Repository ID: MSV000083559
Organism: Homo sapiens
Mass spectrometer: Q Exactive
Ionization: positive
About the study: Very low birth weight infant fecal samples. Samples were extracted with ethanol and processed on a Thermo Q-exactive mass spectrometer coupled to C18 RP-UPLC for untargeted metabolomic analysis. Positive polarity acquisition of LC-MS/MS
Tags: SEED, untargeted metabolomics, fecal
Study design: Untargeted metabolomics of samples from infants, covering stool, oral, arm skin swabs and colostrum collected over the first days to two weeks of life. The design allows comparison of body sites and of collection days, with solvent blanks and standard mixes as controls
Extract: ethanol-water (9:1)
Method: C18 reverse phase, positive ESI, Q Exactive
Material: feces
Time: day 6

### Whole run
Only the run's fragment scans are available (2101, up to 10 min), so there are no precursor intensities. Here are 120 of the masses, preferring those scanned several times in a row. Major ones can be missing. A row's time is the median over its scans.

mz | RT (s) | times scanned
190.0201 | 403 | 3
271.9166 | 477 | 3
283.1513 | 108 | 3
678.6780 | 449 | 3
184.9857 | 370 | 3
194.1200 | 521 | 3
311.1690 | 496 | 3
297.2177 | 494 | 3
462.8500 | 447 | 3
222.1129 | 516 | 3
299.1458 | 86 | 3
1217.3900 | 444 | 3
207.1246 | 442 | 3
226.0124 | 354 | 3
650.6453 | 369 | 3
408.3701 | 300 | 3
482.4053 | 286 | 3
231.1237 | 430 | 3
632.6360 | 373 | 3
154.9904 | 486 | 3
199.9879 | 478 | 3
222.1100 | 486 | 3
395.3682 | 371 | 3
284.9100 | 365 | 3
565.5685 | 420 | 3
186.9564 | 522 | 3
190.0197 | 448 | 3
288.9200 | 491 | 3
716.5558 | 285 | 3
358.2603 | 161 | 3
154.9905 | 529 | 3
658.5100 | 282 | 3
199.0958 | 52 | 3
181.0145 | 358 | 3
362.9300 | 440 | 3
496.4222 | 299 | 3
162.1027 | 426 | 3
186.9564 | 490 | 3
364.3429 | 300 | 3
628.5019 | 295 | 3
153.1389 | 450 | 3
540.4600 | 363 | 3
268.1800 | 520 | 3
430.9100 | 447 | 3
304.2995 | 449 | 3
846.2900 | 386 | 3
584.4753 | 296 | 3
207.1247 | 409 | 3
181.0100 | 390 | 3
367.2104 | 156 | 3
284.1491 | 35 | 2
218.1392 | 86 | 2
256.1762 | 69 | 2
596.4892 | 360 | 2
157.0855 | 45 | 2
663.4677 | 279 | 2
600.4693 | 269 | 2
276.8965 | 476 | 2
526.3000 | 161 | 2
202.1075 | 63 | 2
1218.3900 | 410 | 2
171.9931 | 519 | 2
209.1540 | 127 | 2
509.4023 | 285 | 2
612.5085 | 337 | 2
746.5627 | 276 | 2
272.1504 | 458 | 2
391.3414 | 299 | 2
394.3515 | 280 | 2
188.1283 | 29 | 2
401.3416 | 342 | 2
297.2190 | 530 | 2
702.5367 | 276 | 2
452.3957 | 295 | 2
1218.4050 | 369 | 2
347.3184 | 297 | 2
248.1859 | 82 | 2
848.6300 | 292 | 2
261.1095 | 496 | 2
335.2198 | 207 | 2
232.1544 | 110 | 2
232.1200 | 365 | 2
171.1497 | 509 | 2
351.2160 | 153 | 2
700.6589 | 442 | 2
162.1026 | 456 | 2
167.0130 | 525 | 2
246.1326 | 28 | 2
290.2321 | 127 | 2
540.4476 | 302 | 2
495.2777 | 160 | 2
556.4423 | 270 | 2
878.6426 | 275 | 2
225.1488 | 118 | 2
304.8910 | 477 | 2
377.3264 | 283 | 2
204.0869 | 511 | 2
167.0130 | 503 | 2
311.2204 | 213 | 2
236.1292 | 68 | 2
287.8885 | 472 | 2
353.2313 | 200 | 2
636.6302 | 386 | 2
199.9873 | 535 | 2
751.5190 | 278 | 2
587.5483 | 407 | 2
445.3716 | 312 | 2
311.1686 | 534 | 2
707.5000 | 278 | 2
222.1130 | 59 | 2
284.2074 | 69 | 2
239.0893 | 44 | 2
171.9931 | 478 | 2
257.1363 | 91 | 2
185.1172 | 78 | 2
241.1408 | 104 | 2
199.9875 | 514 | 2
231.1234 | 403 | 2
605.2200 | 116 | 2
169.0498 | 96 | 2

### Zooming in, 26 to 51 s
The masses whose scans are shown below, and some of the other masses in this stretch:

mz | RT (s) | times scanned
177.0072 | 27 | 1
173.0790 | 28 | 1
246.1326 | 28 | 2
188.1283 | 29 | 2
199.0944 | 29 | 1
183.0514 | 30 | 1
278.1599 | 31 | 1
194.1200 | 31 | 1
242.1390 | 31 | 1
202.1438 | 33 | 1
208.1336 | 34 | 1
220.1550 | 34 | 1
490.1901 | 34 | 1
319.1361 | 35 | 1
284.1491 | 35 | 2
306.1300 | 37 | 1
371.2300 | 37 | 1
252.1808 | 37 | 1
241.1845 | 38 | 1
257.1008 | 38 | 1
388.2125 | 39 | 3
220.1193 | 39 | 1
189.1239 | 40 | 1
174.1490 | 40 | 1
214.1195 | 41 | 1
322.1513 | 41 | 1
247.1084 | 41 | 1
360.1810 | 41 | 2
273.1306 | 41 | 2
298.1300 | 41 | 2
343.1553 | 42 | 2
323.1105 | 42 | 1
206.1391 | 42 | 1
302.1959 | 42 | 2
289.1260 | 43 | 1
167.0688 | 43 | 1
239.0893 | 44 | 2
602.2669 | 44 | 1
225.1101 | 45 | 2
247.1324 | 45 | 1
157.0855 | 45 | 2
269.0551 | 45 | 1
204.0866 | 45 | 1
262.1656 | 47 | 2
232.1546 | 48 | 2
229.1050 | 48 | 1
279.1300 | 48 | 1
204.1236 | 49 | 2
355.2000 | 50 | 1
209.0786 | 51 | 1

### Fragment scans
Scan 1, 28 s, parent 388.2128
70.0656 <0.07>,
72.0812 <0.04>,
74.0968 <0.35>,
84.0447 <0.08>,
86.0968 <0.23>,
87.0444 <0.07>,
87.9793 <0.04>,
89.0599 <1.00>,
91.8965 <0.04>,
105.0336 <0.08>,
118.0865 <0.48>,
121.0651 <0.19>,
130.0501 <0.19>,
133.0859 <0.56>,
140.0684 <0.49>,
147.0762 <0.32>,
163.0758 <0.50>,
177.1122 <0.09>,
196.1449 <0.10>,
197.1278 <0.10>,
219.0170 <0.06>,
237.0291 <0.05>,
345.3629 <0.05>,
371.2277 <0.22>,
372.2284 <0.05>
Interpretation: Best ion formula, uncertain: C22H30NO5+. A better scan would help confirm this. Confidence 0.72.
Fragment ions: 163.0758 = C10H11O2+ | 130.0501 = C5H8NO3+ | 121.0651 = C8H9O+ | 118.0865 = C5H12NO2+ | 105.0336 = C7H5O+ | 87.0444 = C4H7O2+ | 86.0968 = C5H12N+ | 84.0447 = C4H6NO+ | 74.0968 = C4H12N+ | 70.0656 = C4H8N+

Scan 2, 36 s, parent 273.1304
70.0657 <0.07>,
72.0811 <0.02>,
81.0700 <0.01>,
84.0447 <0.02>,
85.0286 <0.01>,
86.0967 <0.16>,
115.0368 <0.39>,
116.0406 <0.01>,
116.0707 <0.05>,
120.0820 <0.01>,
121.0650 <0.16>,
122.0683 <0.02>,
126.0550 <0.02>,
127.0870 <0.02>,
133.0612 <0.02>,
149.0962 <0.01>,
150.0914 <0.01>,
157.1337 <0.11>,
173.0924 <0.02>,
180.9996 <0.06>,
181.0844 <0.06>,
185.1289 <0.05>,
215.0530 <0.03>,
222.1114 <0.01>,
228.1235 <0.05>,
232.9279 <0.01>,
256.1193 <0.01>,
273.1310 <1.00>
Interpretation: Fragments with one fitting formula: 116.0707 C5H10NO2+, 70.0657 C4H8N+.

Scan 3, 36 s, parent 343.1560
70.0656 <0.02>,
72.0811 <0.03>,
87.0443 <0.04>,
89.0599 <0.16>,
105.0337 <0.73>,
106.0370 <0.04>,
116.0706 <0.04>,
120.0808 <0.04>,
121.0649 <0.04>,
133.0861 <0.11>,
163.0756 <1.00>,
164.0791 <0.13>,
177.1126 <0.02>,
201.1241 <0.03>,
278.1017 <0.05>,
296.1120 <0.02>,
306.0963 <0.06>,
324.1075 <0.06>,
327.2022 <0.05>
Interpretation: [M+H]+ of C20H22O5; best candidate, uncertain: Di(propylene glycol) dibenzoate, CC(COCC(C)OC(=O)c1ccccc1)OC(=O)c1ccccc1. Confidence 0.59.
Fragment ions: 163.0756 = C10H11O2+ | 105.0337 = C7H5O+
Candidates for C20H22O5 [M+H]+, with the chance of each: Di(propylene glycol) dibenzoate, CC(COCC(C)OC(=O)c1ccccc1)OC(=O)c1ccccc1 0.59 | 2-(2-benzoyloxypropoxy)propyl benzoate, CC(COC(=O)c1ccccc1)OCC(C)OC(=O)c1ccccc1 0.11 | 3-(3-benzoyloxypropoxy)propyl benzoate, O=C(OCCCOCCCOC(=O)c1ccccc1)c1ccccc1 0.10 | 2-(1-benzoyloxypropan-2-yloxy)propyl benzoate, CC(COC(=O)c1ccccc1)OC(C)COC(=O)c1ccccc1 0.09 | something else 0.11

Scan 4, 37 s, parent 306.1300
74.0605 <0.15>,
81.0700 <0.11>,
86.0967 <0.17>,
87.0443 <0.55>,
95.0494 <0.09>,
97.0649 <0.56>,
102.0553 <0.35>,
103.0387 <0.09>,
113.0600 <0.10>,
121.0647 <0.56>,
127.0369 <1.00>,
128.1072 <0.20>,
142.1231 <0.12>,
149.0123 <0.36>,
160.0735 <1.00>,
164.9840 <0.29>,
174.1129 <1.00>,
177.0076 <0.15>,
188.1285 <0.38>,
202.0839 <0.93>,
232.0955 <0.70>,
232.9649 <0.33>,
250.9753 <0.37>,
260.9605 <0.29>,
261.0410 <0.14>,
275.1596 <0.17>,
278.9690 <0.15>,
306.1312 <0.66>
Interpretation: Best ion formula, uncertain: C14H21NNaO5+. A better scan would help confirm this. Confidence 0.70.
Fragment ions: 306.1312 = C14H21NNaO5+ precursor | 232.0955 = C11H15NNaO3+ (loss of C3H6O2) | 202.0839 = C10H13NNaO2+ | 188.1285 = C9H18NO3+ | 174.1129 = C8H16NO3+ | 160.0735 = C8H11NNaO+ | 142.1231 = C8H16NO+ | 128.1072 = C7H14NO+ | 127.0369 = C4H8NaO3+ | 121.0647 = C8H9O+ | 113.0600 = C6H9O2+ | 103.0387 = C4H7O3+ | 102.0553 = C4H8NO2+ | 97.0649 = C6H9O+ | 95.0494 = C6H7O+ | 87.0443 = C4H7O2+ | 86.0967 = C5H12N+ | 81.0700 = C6H9+ | 74.0605 = C3H8NO+

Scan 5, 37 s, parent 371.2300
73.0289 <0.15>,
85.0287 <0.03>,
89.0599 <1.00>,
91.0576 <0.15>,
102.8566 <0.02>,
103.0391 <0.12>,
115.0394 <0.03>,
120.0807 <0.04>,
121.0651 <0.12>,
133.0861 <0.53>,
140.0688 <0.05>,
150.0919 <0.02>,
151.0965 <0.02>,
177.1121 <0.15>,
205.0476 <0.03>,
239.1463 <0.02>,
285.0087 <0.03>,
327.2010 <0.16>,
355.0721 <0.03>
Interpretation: [M+H]+ of C16H34O9; best candidate, uncertain: Octaethylene glycol, OCCOCCOCCOCCOCCOCCOCCOCCO. Confidence 0.63.
Fragment ions: 327.2010 = C14H31O8+ (loss of C2H4O) | 177.1121 = C8H17O4+ | 133.0861 = C6H13O3+ | 121.0651 = C8H9O+ | 103.0391 = C4H7O3+ | 89.0599 = C4H9O2+ | 73.0289 = C3H5O2+
Candidates for C16H34O9 [M+H]+, with the chance of each: Octaethylene glycol, OCCOCCOCCOCCOCCOCCOCCOCCO 0.63 | something else 0.37

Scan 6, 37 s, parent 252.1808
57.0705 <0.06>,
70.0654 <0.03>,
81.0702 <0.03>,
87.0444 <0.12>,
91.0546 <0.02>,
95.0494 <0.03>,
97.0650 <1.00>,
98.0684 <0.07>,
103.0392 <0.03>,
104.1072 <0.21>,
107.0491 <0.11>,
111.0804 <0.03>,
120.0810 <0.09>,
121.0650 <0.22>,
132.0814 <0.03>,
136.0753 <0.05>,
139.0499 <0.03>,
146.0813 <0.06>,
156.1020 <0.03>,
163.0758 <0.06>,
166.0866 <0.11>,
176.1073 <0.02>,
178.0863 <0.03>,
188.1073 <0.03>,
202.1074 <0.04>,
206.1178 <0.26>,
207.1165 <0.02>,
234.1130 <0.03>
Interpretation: Composition C11H26NO5+; not identified further. A better scan would help confirm this. Confidence 0.94.
Fragment ions: 121.0650 = C8H9O+ | 107.0491 = C7H7O+ | 97.0650 = C6H9O+ | 87.0444 = C4H7O2+ | 57.0705 = C4H9+

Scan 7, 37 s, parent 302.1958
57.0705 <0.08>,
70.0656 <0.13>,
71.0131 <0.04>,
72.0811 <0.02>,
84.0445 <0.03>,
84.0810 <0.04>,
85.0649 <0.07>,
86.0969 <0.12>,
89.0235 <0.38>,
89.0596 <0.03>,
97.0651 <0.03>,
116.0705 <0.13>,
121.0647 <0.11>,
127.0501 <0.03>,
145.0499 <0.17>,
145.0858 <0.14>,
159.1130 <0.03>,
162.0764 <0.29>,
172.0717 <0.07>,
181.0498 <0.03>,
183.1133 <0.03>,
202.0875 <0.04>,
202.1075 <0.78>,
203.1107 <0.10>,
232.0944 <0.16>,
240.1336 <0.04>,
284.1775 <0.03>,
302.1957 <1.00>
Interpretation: [M+H]+ of C15H27NO5; best candidate, uncertain: CC1(C)CC(OC(=O)CCC(=O)O)CC(C)(C)N1CCO. A better scan would help confirm this. Confidence 0.62.
Fragment ions: 302.1957 = C15H28NO5+ precursor | 202.1075 = C9H16NO4+ | 162.0764 = C6H12NO4+ | 145.0858 = C7H13O3+ | 145.0499 = C6H9O4+ | 121.0647 = C8H9O+ | 116.0705 = C5H10NO2+ | 89.0235 = C3H5O3+ | 86.0969 = C5H12N+ | 85.0649 = C5H9O+ | 84.0810 = C5H10N+ | 84.0445 = C4H6NO+ | 71.0131 = C3H3O2+ | 70.0656 = C4H8N+ | 57.0705 = C4H9+
Candidates for C15H27NO5 [M+H]+, with the chance of each: CC1(C)CC(OC(=O)CCC(=O)O)CC(C)(C)N1CCO 0.62 | something else 0.38

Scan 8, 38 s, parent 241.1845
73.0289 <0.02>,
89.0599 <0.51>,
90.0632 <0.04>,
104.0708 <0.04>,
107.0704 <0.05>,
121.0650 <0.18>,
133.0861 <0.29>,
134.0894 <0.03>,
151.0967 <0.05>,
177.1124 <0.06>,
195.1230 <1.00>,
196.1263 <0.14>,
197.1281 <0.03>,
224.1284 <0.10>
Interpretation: Likely 3,6,9,12-Tetraoxatetradecan-1-ol, CCOCCOCCOCCOCCO (C10H22O5, [M+NH4]+). The selected precursor is its M+1 isotope peak. Confidence 0.72.

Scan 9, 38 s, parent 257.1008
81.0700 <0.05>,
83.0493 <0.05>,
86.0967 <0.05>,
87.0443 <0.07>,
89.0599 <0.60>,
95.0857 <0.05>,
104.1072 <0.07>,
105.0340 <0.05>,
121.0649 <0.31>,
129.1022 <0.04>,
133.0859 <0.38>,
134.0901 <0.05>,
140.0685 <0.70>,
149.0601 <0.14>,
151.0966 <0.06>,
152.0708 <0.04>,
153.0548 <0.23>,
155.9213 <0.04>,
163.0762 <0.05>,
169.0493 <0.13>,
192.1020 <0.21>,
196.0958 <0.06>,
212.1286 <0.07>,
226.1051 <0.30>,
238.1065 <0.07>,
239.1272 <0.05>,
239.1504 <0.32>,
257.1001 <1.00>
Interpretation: Fragments with one fitting formula: 104.1072 C5H14NO+, 95.0857 C7H11+, 89.0599 C4H9O2+, 87.0443 C4H7O2+, 86.0967 C5H12N+, 81.0700 C6H9+.

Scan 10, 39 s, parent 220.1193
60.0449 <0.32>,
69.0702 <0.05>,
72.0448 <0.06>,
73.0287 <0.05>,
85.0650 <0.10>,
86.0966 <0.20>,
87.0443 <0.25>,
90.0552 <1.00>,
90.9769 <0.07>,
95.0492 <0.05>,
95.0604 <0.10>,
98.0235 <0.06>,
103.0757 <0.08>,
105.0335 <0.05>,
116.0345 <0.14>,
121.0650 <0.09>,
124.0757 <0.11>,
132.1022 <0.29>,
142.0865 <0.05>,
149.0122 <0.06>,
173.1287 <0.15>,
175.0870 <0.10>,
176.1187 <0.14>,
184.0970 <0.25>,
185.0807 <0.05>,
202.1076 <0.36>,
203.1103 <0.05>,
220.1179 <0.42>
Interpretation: Formula C9H17NO5, ion [M+H]+. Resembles pantothenic acid (CC(C)(CO)C(O)C(=O)NCCC(=O)O) but not peak for peak; possibly an isomer.
Fragment ions: 220.1179 = C9H18NO5+ precursor | 202.1076 = C9H16NO4+ (loss of H2O) | 184.0970 = C9H14NO3+ (loss of 2 H2O) | 142.0865 = C7H12NO2+ (loss of C2H6O3) | 124.0757 = C7H10NO+ | 116.0345 = C4H6NO3+ | 103.0757 = C5H11O2+ | 98.0235 = C4H4NO2+ | 95.0492 = C6H7O+ | 90.0552 = C3H8NO2+ | 86.0966 = C5H12N+ | 85.0650 = C5H9O+ | 73.0287 = C3H5O2+ | 72.0448 = C3H6NO+ | 69.0702 = C5H9+

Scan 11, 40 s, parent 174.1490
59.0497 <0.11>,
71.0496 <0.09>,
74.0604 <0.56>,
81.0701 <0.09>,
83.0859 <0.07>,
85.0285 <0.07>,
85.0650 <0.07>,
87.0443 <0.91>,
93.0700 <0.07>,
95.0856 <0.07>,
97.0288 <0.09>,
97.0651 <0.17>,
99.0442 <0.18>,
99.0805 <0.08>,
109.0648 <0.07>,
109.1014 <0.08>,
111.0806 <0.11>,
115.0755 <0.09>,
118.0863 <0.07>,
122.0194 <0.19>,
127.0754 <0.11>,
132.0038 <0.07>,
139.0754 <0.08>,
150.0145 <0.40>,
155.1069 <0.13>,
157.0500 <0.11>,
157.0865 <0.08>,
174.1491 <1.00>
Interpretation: [M+H]+ of C9H19NO2; best candidate, uncertain: CC1(C)CC(O)CC(C)(C)N1O. Confidence 0.54.
Fragment ions: 174.1491 = C9H20NO2+ precursor | 118.0863 = C5H12NO2+ (loss of C4H8) | 115.0755 = C6H11O2+ (loss of C3H9N) | 111.0806 = C7H11O+ | 109.1014 = C8H13+ | 99.0805 = C6H11O+ (loss of C3H9NO) | 97.0651 = C6H9O+ | 95.0856 = C7H11+ | 93.0700 = C7H9+ | 87.0443 = C4H7O2+ (loss of C5H13N) | 85.0650 = C5H9O+ (loss of C4H11NO) | 85.0285 = C4H5O2+ | 83.0859 = C6H11+ (loss of C3H9NO2) | 81.0701 = C6H9+ | 74.0604 = C3H8NO+ | 71.0496 = C4H7O+ | 59.0497 = C3H7O+
Candidates for C9H19NO2 [M+H]+, with the chance of each: CC1(C)CC(O)CC(C)(C)N1O 0.54 | 3,3,7,7-tetramethyloxazepan-5-ol, CC1(C)CC(O)CC(C)(C)ON1 0.03 | something else 0.43

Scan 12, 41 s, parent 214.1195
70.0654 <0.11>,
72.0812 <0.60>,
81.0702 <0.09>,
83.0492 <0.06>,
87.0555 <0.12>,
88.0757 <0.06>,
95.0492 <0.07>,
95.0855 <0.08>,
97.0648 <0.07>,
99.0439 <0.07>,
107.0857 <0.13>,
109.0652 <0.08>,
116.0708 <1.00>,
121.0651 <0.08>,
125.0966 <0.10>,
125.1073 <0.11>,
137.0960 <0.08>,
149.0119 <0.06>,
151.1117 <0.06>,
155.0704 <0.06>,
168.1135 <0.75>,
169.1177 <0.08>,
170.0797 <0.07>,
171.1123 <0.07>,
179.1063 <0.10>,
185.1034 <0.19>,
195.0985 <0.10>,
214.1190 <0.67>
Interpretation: C9H16N3O3+; most likely C9H15N3O3 as [M+H]+. No structure assigned. Confidence 0.76.
Fragment ions: 214.1190 = C9H16N3O3+ precursor | 171.1123 = C8H15N2O2+ (loss of HNCO) | 168.1135 = C8H14N3O+ (loss of CH2O2) | 155.0704 = C8H11O3+ (loss of CH5N3) | 125.1073 = C7H13N2+ (loss of C2H3NO3) | 125.0966 = C8H13O+ (loss of CH3N3O2) | 121.0651 = C8H9O+ (loss of CH7N3O2) | 116.0708 = C5H10NO2+ (loss of C4H6N2O) | 109.0652 = C7H9O+ | 107.0857 = C8H11+ | 99.0439 = C5H7O2+ | 97.0648 = C6H9O+ | 95.0855 = C7H11+ | 95.0492 = C6H7O+ | 88.0757 = C4H10NO+ | 87.0555 = C3H7N2O+ | 83.0492 = C5H7O+ | 81.0702 = C6H9+ | 72.0812 = C4H10N+ | 70.0654 = C4H8N+

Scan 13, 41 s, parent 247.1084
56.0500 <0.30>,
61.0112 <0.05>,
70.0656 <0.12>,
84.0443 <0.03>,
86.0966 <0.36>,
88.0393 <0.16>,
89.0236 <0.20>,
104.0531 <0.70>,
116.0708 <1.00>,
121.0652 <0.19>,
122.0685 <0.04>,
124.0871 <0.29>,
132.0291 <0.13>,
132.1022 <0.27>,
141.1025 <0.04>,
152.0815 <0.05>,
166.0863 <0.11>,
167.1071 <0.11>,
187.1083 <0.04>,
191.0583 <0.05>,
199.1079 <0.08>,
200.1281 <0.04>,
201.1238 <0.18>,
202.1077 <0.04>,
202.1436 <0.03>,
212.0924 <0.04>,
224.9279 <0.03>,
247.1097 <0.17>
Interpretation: Best ion formula, uncertain: C13H15N2O3+. A better scan would help confirm this. Confidence 0.75.
Fragment ions: 247.1097 = C13H15N2O3+ precursor | 166.0863 = C9H12NO2+ (loss of C4H3NO) | 121.0652 = C8H9O+ | 116.0708 = C5H10NO2+ | 89.0236 = C3H5O3+ | 88.0393 = C3H6NO2+ | 70.0656 = C4H8N+ | 56.0500 = C3H6N+

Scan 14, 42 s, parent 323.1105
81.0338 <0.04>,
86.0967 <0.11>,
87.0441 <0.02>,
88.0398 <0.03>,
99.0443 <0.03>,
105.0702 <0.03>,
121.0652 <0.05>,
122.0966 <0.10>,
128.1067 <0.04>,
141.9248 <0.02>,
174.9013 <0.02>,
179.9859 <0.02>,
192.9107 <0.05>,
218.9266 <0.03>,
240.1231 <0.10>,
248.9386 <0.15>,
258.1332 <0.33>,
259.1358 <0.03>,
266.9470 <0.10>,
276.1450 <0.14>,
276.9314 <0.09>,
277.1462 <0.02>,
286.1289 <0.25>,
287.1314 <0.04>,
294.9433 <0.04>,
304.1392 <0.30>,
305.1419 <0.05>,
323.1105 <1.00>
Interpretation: Fragments with one fitting formula: 122.0966 C8H12N+, 121.0652 C8H9O+, 105.0702 C8H9+, 99.0443 C5H7O2+, 88.0398 C3H6NO2+, 87.0441 C4H7O2+, 86.0967 C5H12N+, 81.0338 C5H5O+.

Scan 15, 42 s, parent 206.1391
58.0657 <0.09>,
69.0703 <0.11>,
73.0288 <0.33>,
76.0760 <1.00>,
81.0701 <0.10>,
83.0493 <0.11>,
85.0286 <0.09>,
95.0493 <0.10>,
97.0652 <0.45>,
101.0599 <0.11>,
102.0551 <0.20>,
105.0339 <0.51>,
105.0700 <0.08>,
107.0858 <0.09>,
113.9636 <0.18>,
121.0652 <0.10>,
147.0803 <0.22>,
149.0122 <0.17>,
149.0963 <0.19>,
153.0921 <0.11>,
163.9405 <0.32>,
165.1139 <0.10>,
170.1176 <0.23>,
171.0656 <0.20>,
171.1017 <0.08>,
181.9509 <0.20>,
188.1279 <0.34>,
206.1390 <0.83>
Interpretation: Likely Dexpanthenol, CC(C)(CO)C(O)C(=O)NCCCO or a close isomer (C9H19NO4, [M+H]+). Confidence 0.72.
Fragment ions: 206.1390 = C9H20NO4+ precursor | 188.1279 = C9H18NO3+ (loss of H2O) | 171.1017 = C9H15O3+ (loss of H2O + NH3) | 170.1176 = C9H16NO2+ (loss of 2 H2O) | 153.0921 = C9H13O2+ (loss of 2 H2O + NH3) | 121.0652 = C8H9O+ | 107.0858 = C8H11+ | 105.0700 = C8H9+ | 105.0339 = C7H5O+ | 102.0551 = C4H8NO2+ | 101.0599 = C5H9O2+ | 97.0652 = C6H9O+ | 95.0493 = C6H7O+ | 85.0286 = C4H5O2+ | 83.0493 = C5H7O+ | 81.0701 = C6H9+ | 76.0760 = C3H10NO+ | 73.0288 = C3H5O2+ | 69.0703 = C5H9+ | 58.0657 = C3H8N+
Candidates for C9H19NO4 [M+H]+, with the chance of each: Dexpanthenol, CC(C)(CO)C(O)C(=O)NCCCO 0.34 | CC(C)(CO)C(O)C(=O)OCCCN (in silico) 0.04 | something else 0.62

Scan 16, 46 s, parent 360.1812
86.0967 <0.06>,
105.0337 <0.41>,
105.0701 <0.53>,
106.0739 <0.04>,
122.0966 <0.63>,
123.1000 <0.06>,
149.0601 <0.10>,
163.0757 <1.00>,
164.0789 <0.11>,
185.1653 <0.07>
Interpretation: Best ion formula, uncertain: C20H26NO5+. Confidence 0.90. Likely class: Benzene and substituted derivatives.
Fragment ions: 163.0757 = C10H11O2+ | 149.0601 = C9H9O2+ | 105.0701 = C8H9+ | 105.0337 = C7H5O+

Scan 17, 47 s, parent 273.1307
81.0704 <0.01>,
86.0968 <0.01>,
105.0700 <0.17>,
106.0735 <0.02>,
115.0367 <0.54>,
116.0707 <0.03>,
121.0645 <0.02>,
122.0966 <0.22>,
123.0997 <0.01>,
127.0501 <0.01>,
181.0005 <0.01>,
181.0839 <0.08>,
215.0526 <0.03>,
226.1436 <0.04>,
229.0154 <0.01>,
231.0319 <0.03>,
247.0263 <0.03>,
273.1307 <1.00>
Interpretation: C11H22NaO6+; most likely C11H22O6 as [M+Na]+. No structure assigned. A better scan would help confirm this. Confidence 0.78.
Fragment ions: 273.1307 = C11H22NaO6+ precursor | 215.0526 = C7H12NaO6+ (loss of C4H10) | 181.0839 = C8H14NaO3+ (loss of C3H8O3) | 115.0367 = C3H8NaO3+ | 105.0700 = C8H9+

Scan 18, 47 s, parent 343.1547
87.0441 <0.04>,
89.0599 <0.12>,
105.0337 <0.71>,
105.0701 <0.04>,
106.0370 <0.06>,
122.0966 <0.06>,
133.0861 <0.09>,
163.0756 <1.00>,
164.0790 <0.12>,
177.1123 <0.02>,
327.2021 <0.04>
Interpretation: [M+H]+ of C20H22O5; best candidate, uncertain: Di(propylene glycol) dibenzoate, CC(COCC(C)OC(=O)c1ccccc1)OC(=O)c1ccccc1. Confidence 0.60.
Fragment ions: 163.0756 = C10H11O2+ | 105.0337 = C7H5O+
Candidates for C20H22O5 [M+H]+, with the chance of each: Di(propylene glycol) dibenzoate, CC(COCC(C)OC(=O)c1ccccc1)OC(=O)c1ccccc1 0.60 | 2-(2-benzoyloxypropoxy)propyl benzoate, CC(COC(=O)c1ccccc1)OCC(C)OC(=O)c1ccccc1 0.11 | 3-(3-benzoyloxypropoxy)propyl benzoate, O=C(OCCCOCCCOC(=O)c1ccccc1)c1ccccc1 0.10 | 2-(1-benzoyloxypropan-2-yloxy)propyl benzoate, CC(COC(=O)c1ccccc1)OC(C)COC(=O)c1ccccc1 0.09 | something else 0.10

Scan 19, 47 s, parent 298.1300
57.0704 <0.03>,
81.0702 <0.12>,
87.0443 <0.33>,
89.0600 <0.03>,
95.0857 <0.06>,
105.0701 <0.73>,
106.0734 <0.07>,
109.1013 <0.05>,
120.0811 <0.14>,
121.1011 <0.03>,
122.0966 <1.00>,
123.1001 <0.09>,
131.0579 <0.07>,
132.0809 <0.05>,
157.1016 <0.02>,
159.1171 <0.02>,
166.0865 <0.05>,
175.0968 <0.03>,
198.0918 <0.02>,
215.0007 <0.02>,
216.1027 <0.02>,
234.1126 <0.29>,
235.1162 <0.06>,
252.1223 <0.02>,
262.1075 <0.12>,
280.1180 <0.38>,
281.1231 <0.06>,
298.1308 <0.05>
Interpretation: Best ion formula, uncertain: C14H20NO6+. Confidence 0.55.
Fragment ions: 298.1308 = C14H20NO6+ precursor | 280.1180 = C14H18NO5+ (loss of H2O) | 262.1075 = C14H16NO4+ (loss of 2 H2O) | 234.1126 = C13H16NO3+ (loss of CH2O2 + H2O) | 166.0865 = C9H12NO2+ | 132.0809 = C9H10N+ | 122.0966 = C8H12N+ | 120.0811 = C8H10N+ | 109.1013 = C8H13+ | 105.0701 = C8H9+ | 95.0857 = C7H11+ | 87.0443 = C4H7O2+ | 81.0702 = C6H9+

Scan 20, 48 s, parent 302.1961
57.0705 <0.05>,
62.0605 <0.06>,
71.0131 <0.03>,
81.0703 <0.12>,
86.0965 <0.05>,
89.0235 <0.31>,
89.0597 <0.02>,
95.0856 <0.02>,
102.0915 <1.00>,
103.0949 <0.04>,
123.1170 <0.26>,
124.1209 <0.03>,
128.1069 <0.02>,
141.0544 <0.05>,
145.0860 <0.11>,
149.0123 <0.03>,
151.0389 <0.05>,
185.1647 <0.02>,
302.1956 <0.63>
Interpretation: [M+H]+ of C15H27NO5; best candidate, uncertain: CC1(C)CC(OC(=O)CCC(=O)O)CC(C)(C)N1CCO. Confidence 0.61.
Fragment ions: 302.1956 = C15H28NO5+ precursor | 151.0389 = C8H7O3+ | 145.0860 = C7H13O3+ | 141.0544 = C7H9O3+ | 123.1170 = C9H15+ | 102.0915 = C5H12NO+ | 89.0235 = C3H5O3+ | 86.0965 = C5H12N+ | 81.0703 = C6H9+ | 62.0605 = C2H8NO+ | 57.0705 = C4H9+
Candidates for C15H27NO5 [M+H]+, with the chance of each: CC1(C)CC(OC(=O)CCC(=O)O)CC(C)(C)N1CCO 0.61 | CC1(C)CC(O)CC(C)(C)N1CCOC(=O)CCC(=O)O 0.05 | CCON1C(C)(C)CC(OC(=O)CCC(=O)O)CC1(C)C 0.04 | CC(O)N1C(C)(C)CC(OC(=O)CCC(=O)O)CC1(C)C 0.03 | something else 0.27

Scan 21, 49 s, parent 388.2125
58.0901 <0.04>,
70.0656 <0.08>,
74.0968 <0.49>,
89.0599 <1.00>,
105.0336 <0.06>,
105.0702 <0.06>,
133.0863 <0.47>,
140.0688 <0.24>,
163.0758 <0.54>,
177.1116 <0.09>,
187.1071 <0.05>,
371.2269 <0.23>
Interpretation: Best ion formula, uncertain: C22H30NO5+. Confidence 0.64.
Fragment ions: 163.0758 = C10H11O2+ | 105.0702 = C8H9+ | 105.0336 = C7H5O+ | 74.0968 = C4H12N+ | 70.0656 = C4H8N+

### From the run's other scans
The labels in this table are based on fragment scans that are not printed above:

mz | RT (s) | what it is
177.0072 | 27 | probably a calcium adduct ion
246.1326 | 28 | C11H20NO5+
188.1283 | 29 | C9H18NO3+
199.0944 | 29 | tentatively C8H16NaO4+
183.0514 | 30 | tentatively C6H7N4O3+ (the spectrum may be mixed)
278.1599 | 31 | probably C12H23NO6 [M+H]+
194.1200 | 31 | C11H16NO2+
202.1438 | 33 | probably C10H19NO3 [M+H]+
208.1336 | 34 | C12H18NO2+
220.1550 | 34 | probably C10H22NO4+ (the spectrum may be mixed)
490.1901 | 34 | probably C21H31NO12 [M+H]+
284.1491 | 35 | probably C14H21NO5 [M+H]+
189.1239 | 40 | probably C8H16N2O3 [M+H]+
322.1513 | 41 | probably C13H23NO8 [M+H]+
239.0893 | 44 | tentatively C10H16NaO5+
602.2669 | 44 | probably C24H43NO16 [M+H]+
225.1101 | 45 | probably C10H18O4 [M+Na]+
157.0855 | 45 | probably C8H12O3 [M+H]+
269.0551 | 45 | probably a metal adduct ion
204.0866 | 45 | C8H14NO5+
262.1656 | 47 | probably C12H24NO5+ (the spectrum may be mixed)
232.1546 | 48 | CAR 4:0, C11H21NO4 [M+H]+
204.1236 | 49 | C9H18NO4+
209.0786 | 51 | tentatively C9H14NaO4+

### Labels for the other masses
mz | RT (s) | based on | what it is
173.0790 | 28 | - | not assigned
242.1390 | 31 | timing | probably [M+H-2H2O]+ of the molecule that gives 278.1599 (C12H23NO6)
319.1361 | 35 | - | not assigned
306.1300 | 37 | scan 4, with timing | probably [M+Na]+ of the molecule that gives 284.1491 (C14H21NO5)
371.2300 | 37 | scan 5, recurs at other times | tentatively Octaethylene glycol, C16H34O9 [M+H]+, usually a lab contaminant (perhaps background, or a peak's tail)
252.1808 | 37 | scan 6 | probably C11H26NO5+
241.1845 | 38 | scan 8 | perhaps an isotope peak of C10H26NO5+
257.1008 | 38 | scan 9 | not assigned
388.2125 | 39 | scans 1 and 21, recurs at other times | tentatively C22H30NO5+ (perhaps background, or a peak's tail)
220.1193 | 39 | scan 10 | tentatively pantothenic acid or an isomer, C9H17NO5 [M+H]+
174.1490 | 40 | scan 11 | tentatively CC1(C)CC(O)CC(C)(C)N1O, C9H19NO2 [M+H]+
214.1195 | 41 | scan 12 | probably C9H15N3O3 [M+H]+
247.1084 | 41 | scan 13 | tentatively C13H15N2O3+
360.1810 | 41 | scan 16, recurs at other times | tentatively C20H26NO5+ (perhaps background, or a peak's tail)
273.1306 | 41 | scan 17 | probably C11H22O6 [M+Na]+
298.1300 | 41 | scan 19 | tentatively C14H20NO6+
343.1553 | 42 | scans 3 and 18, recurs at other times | tentatively Di(propylene glycol) dibenzoate, C20H22O5 [M+H]+, usually a lab contaminant (perhaps background, or a peak's tail)
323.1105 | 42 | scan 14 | not assigned
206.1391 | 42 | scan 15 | likely Dexpanthenol or an isomer, C9H19NO4 [M+H]+
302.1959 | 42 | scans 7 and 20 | tentatively CC1(C)CC(OC(=O)CCC(=O)O)CC(C)(C)N1CCO, C15H27NO5 [M+H]+, usually a lab contaminant
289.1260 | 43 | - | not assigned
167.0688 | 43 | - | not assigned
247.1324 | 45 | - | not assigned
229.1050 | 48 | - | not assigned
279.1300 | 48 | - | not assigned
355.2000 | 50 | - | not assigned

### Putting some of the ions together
- At 31 s, 2 masses probably come from one molecule, C12H23NO6: 278.1599 [M+H]+ and 242.1390 [M+H-2H2O]+.
- At 35 s, 2 masses probably come from one molecule, C14H21NO5: 284.1491 [M+H]+ and 306.1300 [M+Na]+.